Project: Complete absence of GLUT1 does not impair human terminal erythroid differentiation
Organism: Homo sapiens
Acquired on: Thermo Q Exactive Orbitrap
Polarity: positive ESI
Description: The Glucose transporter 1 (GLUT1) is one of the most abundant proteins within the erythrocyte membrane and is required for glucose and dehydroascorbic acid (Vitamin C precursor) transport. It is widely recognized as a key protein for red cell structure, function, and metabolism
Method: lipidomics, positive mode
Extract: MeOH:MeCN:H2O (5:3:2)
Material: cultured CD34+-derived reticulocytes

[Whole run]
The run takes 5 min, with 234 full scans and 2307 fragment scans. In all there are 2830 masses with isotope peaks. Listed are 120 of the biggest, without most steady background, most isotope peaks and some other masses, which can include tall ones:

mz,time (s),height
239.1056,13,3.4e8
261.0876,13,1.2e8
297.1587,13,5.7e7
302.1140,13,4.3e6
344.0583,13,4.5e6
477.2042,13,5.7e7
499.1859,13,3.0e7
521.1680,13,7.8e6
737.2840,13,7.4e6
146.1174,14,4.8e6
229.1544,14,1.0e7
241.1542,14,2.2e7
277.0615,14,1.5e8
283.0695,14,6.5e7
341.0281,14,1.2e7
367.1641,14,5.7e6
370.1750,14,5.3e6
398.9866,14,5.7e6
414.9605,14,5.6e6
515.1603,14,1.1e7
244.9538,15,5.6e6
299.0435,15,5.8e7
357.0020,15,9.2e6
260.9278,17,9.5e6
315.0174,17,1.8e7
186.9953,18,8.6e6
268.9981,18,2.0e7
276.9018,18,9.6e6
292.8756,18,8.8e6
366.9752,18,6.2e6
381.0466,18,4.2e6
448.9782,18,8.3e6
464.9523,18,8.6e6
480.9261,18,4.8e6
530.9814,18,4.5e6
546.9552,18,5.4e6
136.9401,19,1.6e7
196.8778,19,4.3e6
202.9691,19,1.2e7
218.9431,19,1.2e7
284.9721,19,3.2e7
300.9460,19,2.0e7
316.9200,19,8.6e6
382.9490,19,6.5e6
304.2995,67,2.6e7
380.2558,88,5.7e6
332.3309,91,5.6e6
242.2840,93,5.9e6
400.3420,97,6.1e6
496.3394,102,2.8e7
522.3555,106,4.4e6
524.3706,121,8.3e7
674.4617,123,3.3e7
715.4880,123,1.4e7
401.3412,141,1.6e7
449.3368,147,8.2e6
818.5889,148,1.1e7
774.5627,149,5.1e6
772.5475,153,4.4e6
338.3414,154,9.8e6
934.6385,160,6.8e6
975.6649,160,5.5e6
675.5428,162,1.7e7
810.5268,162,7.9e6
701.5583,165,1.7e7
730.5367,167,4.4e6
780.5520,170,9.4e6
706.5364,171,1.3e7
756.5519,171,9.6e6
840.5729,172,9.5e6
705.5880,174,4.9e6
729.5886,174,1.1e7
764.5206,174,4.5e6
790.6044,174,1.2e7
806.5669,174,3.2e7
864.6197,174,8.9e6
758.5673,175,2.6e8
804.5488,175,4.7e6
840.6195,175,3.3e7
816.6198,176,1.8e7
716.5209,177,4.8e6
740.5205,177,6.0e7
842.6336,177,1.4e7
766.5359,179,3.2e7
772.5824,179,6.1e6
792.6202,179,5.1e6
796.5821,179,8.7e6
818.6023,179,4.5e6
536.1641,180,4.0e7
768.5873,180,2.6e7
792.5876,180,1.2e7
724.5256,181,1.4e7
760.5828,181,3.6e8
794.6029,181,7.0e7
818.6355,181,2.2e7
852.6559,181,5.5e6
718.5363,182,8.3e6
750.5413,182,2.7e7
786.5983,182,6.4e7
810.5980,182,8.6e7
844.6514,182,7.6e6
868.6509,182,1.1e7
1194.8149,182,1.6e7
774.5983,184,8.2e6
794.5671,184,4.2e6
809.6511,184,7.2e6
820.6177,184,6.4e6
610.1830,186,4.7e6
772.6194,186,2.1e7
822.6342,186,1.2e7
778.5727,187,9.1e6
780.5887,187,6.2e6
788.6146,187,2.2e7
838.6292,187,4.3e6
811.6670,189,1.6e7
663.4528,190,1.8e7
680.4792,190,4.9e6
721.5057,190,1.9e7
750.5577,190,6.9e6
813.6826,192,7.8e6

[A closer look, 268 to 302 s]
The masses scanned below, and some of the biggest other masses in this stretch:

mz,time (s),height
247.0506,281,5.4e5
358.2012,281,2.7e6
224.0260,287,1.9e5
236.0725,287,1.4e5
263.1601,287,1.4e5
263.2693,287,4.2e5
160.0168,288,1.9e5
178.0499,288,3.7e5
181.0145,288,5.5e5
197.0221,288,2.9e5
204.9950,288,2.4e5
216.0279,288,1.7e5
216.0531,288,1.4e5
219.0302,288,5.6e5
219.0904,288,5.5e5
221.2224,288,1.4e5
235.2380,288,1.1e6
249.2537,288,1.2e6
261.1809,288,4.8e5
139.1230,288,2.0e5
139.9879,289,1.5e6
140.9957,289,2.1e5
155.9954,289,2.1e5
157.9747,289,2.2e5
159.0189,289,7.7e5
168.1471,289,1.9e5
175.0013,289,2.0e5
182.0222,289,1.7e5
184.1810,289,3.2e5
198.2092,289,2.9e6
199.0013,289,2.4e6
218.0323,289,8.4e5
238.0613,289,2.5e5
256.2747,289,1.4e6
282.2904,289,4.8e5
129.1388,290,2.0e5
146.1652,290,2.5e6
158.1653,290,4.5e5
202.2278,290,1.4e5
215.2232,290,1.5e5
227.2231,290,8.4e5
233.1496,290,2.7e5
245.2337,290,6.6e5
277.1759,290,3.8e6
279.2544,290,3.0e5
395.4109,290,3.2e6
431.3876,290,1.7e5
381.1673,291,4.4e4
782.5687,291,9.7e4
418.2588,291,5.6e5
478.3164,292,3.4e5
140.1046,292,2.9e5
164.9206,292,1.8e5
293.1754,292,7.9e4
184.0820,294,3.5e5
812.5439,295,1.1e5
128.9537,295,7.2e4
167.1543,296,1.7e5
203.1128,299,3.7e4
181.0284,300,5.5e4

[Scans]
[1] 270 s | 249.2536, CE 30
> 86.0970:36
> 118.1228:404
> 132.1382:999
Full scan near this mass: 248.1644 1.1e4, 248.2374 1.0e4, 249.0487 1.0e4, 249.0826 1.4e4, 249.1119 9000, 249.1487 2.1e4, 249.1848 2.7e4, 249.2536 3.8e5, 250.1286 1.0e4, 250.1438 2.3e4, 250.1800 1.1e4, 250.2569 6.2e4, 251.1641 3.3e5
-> No annotation.

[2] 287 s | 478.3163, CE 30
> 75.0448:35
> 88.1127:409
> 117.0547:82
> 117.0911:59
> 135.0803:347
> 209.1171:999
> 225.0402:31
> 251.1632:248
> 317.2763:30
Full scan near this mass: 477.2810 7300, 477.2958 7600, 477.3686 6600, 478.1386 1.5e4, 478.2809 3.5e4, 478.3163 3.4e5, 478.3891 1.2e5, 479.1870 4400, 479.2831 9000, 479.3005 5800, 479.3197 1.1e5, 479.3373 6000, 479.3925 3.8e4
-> Best ion formula, uncertain: C27H44NO6+. Class: Benzene and substituted derivatives.
Peak formulas, by exact mass: 209.1171: C12H17O3+; 135.0803: C9H11O+; 117.0911: C6H13O2+; 117.0547: C5H9O3+

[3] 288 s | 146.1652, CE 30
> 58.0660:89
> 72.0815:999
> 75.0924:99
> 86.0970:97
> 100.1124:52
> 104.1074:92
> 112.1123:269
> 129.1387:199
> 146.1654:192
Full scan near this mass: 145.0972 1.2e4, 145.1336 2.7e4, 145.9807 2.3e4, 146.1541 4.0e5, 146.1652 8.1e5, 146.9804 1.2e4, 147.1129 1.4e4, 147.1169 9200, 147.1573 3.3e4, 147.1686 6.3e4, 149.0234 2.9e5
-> Neutral formula C7H19N3 ([M+H]+); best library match spermidine, SMILES NCCCCNCCCN.
Peak formulas, by exact mass: 146.1654: C7H20N3+ precursor; 129.1387: C7H17N2+ loss of NH3; 75.0924: C3H11N2+ loss of C4H9N; 72.0815: C4H10N+ from *CCCCN; 58.0660: C3H8N+ loss of C4H12N2

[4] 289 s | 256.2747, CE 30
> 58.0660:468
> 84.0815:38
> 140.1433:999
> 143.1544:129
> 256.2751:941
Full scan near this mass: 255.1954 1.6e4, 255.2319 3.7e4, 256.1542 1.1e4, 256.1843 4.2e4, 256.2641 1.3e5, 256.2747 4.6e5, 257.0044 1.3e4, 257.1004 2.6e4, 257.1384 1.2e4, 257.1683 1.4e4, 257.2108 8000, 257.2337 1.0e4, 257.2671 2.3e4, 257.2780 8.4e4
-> C15H34N3+; most likely C15H33N3 as [M+H]+. No structure assigned.
Peak formulas, by exact mass: 256.2751: C15H34N3+ precursor; 143.1544: C8H19N2+; 140.1433: C9H18N+; 58.0660: C3H8N+
Chance of each structure for C15H33N3 [M+H]+: N'-(2,2,6,6-tetramethylpiperidin-4-yl)hexane-1,6-diamine, CC1(C)CC(NCCCCCCN)CC(C)(C)N1 (18%); other (82%)

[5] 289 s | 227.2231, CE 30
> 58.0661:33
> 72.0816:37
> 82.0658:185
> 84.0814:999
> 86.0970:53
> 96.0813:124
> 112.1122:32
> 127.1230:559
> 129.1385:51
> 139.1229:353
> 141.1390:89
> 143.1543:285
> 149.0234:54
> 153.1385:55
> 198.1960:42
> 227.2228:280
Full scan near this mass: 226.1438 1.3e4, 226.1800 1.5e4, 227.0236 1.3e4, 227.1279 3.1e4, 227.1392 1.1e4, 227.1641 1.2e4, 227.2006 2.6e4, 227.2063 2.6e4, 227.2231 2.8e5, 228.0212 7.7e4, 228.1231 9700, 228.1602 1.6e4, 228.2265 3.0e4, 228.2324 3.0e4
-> C12H27N4+; most likely C12H26N4 as [M+H]+. No structure assigned.
Peak formulas, by exact mass: 227.2228: C12H27N4+ precursor; 153.1385: C9H17N2+ loss of C3H10N2; 143.1543: C8H19N2+ loss of C4H8N2; 141.1390: C8H17N2+ loss of C4H10N2; 139.1229: C8H15N2+ loss of C4H12N2; 129.1385: C7H17N2+ loss of C5H10N2; 127.1230: C7H15N2+; 96.0813: C6H10N+; 86.0970: C5H12N+; 84.0814: C5H10N+; 82.0658: C5H8N+
Chance of each structure for C12H26N4 [M+H]+: 1,5,9,13-tetrazacyclohexadec-13-ene, C1=NCCCNCCCNCCCNCC1 (28%); 2-[4-(1,3-diazinan-2-yl)butyl]-1,3-diazinane, C1CNC(CCCCC2NCCCN2)NC1 (6%); 1,4,8,11-tetrazabicyclo[6.6.2]hexadecane, C1CNCCN2CCCNCCN(C1)CC2 (5%); 1-[4-(1,3-diazinan-2-yl)butyl]-1,3-diazinane, C1CNC(CCCCN2CCCNC2)NC1 (3%); other (58%)

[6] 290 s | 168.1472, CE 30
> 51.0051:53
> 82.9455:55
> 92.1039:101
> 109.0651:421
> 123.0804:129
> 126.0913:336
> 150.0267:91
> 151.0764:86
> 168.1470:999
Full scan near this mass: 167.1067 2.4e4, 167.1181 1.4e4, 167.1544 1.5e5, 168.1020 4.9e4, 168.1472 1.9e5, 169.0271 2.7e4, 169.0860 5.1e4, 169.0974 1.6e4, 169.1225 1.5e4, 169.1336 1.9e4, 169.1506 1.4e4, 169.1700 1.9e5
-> Elutes with scan 3, and together they fit one molecule, C7H19N3, as [M+H]+ there and [M+Na]+ here. The ion is then C7H19N3Na+.

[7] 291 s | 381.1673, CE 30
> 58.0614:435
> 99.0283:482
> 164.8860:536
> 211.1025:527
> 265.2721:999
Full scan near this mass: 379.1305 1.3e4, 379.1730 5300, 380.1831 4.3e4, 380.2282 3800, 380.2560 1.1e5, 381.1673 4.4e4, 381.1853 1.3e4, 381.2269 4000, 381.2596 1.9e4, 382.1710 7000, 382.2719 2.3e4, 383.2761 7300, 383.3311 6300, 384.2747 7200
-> Ion formula C21H26NaO5+; adduct and structure open. This ion alone may not settle the call. Some main peaks are unassigned, so the spectrum may be mixed.

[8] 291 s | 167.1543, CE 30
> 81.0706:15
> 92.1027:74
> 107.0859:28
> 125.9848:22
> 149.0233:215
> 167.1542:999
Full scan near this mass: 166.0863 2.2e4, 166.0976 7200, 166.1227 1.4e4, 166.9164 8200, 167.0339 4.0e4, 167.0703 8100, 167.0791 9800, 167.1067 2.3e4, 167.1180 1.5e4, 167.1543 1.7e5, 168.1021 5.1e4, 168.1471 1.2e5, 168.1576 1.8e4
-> Ion formula C10H19N2+; adduct and structure open. This ion alone may not settle the call.

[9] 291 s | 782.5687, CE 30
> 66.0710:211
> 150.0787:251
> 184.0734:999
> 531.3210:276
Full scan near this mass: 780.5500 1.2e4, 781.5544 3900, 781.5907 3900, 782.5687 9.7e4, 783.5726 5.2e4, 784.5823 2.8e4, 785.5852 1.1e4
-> C44H81NO8P+; most likely C44H80NO8P as [M+H]+. No structure assigned.
Peak formulas, by exact mass: 184.0734: C5H15NO4P+

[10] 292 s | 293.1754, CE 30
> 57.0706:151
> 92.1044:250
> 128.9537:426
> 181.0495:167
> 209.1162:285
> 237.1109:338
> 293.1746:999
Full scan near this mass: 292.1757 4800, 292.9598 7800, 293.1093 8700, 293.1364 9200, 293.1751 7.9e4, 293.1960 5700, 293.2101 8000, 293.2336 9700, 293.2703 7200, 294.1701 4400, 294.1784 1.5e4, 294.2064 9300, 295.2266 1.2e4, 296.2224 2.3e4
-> Best ion formula, uncertain: C17H25O4+. A better scan would help confirm this.

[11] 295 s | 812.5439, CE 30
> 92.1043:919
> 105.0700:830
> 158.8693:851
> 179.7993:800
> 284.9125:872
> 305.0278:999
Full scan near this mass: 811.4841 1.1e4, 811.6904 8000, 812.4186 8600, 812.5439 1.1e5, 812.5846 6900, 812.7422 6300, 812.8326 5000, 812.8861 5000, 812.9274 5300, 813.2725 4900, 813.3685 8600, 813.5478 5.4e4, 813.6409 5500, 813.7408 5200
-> Best ion formula, uncertain: C44H79NO10P+. A better scan would help confirm this. Some main peaks are unassigned, so the spectrum may be mixed.

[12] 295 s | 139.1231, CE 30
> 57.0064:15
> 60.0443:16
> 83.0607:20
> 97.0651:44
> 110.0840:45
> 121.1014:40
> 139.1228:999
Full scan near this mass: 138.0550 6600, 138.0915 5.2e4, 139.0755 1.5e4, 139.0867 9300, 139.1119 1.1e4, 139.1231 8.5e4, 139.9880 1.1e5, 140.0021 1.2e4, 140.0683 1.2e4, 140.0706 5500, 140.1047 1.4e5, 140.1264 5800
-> C8H15N2+; most likely C8H14N2 as [M+H]+. No structure assigned.

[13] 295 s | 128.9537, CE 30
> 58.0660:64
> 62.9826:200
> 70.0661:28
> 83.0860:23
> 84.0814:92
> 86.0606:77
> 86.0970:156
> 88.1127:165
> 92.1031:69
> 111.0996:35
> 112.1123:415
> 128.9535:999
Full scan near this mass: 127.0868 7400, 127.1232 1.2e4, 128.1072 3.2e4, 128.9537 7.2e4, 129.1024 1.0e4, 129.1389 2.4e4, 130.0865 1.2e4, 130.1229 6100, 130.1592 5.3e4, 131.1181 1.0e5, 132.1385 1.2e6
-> No annotation.

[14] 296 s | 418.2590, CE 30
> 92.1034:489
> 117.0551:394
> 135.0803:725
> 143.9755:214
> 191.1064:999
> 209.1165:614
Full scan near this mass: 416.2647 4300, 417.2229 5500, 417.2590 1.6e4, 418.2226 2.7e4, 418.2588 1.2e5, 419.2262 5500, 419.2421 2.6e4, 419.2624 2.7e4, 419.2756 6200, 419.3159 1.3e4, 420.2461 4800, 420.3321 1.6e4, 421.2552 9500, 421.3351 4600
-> Ion formula C24H36NO5+; adduct and structure open. Class: Benzene and substituted derivatives. A better scan would help confirm this.
Peak formulas, by exact mass: 191.1064: C12H15O2+; 135.0803: C9H11O+; 117.0551: C5H9O3+

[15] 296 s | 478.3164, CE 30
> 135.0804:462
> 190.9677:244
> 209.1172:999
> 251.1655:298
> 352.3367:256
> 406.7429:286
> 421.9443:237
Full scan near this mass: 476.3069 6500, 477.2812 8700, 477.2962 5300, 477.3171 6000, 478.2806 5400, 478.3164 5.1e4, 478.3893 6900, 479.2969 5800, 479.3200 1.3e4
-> Tentatively CC(C)OCC(O)COc1ccc(C(C)(C)c2ccc(OCC(O)COC(C)C)cc2)cc1 (C27H40O6, [M+NH4]+). Class: Benzene and substituted derivatives.
Peak formulas, by exact mass: 251.1655: C15H23O3+; 209.1172: C12H17O3+; 135.0804: C9H11O+
Chance of each structure for C27H40O6 [M+NH4]+: CC(C)OCC(O)COc1ccc(C(C)(C)c2ccc(OCC(O)COC(C)C)cc2)cc1 (56%); other (44%)

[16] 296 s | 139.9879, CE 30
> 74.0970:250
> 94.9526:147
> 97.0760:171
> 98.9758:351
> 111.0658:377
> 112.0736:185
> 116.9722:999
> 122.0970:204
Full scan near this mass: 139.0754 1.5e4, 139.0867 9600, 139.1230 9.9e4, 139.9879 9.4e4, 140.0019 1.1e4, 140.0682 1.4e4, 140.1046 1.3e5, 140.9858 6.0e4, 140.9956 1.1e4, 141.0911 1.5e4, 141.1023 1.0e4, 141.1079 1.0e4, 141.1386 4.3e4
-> Likely inorganic or metal-containing ion. A better scan would help confirm this. The spectrum may be mixed.

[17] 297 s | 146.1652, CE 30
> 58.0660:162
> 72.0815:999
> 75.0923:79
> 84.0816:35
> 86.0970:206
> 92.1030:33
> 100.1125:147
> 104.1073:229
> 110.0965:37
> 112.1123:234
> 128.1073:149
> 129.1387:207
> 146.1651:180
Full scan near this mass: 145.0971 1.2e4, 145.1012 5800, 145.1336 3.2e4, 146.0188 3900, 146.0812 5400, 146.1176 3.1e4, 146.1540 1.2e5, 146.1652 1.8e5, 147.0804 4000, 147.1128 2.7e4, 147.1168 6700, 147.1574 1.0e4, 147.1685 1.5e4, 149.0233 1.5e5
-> Likely spermidine, NCCCCNCCCN or a close isomer (C7H19N3, [M+H]+).
Peak formulas, by exact mass: 146.1651: C7H20N3+ precursor; 129.1387: C7H17N2+ loss of NH3; 100.1125: C6H14N+ loss of CH6N2; 86.0970: C5H12N+ loss of C2H8N2; 75.0923: C3H11N2+ loss of C4H9N; 72.0815: C4H10N+ loss of C3H10N2; 58.0660: C3H8N+ loss of C4H12N2
Chance of each structure for C7H19N3 [M+H]+: spermidine, NCCCCNCCCN (45%); other (55%)

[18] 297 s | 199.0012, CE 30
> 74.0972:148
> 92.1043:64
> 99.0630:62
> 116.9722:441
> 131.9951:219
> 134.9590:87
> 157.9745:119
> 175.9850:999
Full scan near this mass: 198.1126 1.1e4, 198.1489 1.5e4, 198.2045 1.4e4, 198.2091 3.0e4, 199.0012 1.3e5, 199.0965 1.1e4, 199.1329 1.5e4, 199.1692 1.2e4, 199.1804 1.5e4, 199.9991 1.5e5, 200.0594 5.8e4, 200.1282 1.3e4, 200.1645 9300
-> Likely inorganic or metal-containing ion.

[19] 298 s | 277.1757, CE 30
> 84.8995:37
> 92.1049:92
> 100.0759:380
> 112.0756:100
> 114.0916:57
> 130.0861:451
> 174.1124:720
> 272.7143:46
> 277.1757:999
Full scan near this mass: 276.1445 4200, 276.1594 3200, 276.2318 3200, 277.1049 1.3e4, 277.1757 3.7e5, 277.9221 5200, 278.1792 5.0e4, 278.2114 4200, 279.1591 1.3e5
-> Best ion formula, uncertain: C12H25N2O5+.
Peak formulas, by exact mass: 277.1757: C12H25N2O5+ precursor; 174.1124: C8H16NO3+; 130.0861: C6H12NO2+; 114.0916: C6H12NO+; 112.0756: C6H10NO+; 100.0759: C5H10NO+

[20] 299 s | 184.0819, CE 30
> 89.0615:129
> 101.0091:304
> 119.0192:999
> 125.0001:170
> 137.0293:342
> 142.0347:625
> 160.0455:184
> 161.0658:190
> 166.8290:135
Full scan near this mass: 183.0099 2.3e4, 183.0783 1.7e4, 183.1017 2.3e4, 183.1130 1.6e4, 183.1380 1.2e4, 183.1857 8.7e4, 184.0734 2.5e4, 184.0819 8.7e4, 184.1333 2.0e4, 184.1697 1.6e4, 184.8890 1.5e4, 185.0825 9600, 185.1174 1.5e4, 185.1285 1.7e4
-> Probably not a sample metabolite as such: magnesium adduct ion, MgC7H14NO3+. The spectrum may be mixed.

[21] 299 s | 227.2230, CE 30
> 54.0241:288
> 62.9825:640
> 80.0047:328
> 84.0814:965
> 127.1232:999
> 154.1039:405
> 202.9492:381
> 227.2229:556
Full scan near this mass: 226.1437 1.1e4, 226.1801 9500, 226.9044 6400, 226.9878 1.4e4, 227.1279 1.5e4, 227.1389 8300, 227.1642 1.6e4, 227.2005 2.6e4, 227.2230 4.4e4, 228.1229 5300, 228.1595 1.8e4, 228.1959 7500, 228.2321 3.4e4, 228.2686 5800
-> Ion formula C12H27N4+; adduct and structure open. A better scan would help confirm this. The spectrum may be mixed.

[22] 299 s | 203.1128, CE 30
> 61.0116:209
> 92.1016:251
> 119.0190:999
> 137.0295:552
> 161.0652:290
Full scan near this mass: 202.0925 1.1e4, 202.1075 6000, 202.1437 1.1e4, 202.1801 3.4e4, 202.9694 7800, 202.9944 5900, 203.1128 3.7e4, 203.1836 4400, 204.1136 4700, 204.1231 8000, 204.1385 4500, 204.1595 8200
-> Probably not a sample metabolite as such: magnesium adduct ion, MgC8H19O4+. The spectrum may be mixed.

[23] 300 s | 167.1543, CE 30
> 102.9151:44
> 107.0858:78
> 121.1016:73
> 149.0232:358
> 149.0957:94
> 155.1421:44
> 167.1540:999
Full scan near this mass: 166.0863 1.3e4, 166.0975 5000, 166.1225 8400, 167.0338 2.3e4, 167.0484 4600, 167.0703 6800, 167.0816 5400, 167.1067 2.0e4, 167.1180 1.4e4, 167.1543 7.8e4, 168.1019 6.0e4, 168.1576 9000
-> Ion formula C10H19N2+; adduct and structure open. This ion alone may not settle the call. The spectrum may be mixed.

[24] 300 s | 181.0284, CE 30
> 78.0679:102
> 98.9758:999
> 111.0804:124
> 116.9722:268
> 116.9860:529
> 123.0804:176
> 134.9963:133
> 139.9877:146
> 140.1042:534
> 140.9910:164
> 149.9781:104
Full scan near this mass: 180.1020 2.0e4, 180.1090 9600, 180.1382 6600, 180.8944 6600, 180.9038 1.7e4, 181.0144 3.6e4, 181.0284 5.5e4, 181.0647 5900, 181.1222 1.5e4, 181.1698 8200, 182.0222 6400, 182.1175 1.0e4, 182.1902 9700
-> Probably not a sample metabolite as such: calcium adduct ion, CaC6H9N2O2+. The spectrum may be mixed.

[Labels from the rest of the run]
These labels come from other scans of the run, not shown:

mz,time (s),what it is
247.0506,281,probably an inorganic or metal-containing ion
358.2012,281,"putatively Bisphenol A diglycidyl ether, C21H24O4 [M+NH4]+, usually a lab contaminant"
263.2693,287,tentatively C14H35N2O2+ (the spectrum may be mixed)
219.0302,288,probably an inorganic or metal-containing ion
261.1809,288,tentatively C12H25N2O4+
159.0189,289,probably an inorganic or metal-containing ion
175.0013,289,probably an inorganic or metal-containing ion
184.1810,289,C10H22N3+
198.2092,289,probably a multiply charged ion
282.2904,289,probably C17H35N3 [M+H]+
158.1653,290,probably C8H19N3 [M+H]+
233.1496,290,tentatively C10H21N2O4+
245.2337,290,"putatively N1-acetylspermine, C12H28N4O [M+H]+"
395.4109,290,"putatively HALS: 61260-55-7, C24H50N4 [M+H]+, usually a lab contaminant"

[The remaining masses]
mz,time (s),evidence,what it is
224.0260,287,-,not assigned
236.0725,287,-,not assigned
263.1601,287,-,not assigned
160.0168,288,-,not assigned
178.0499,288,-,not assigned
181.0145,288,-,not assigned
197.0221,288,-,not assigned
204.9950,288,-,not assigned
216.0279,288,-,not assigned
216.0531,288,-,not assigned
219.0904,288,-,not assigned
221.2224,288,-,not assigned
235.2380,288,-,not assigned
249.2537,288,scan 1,not assigned
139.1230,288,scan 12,probably C8H14N2 [M+H]+
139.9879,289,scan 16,probably an inorganic or metal-containing ion
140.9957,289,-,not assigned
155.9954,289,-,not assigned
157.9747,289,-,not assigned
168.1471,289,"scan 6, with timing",probably [M+Na]+ of the molecule that gives 146.1652 (putatively spermidine)
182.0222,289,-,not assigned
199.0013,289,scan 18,probably an inorganic or metal-containing ion
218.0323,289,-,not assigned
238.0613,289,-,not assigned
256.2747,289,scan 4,probably C15H33N3 [M+H]+
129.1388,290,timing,probably [M+H-NH3]+ of the molecule that gives 146.1652 (putatively spermidine)
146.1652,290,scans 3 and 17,"putatively spermidine, C7H19N3 [M+H]+"
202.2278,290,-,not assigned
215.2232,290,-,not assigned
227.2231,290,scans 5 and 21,probably C12H26N4 [M+H]+
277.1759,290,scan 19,tentatively C12H25N2O5+
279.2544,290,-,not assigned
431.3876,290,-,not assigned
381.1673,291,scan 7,probably C21H26NaO5+ (the spectrum may be mixed)
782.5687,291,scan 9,probably C44H80NO8P [M+H]+
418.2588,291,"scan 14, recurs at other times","probably C24H36NO5+ (perhaps background, or a peak's tail)"
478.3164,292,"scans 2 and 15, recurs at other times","tentatively CC(C)OCC(O)COc1ccc(C(C)(C)c2ccc(OCC(O)COC(C)C)cc2)cc1, C27H40O6 [M+NH4]+, usually a lab contaminant (perhaps background, or a peak's tail)"
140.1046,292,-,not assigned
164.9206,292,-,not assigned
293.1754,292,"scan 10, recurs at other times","tentatively C17H25O4+ (perhaps background, or a peak's tail)"
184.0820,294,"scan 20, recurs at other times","probably a magnesium adduct ion (perhaps background, or a peak's tail)"
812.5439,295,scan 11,tentatively C44H79NO10P+ (the spectrum may be mixed)
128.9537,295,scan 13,not assigned
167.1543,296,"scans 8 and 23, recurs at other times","probably C10H19N2+ (perhaps background, or a peak's tail)"
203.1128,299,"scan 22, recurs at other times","probably a magnesium adduct ion (perhaps background, or a peak's tail)"
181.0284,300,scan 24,probably a calcium adduct ion

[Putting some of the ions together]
- At 290 s, 3 masses probably come from one molecule, putatively spermidine (C7H19N3): 146.1652 [M+H]+, 168.1471 [M+Na]+ and 129.1388 [M+H-NH3]+.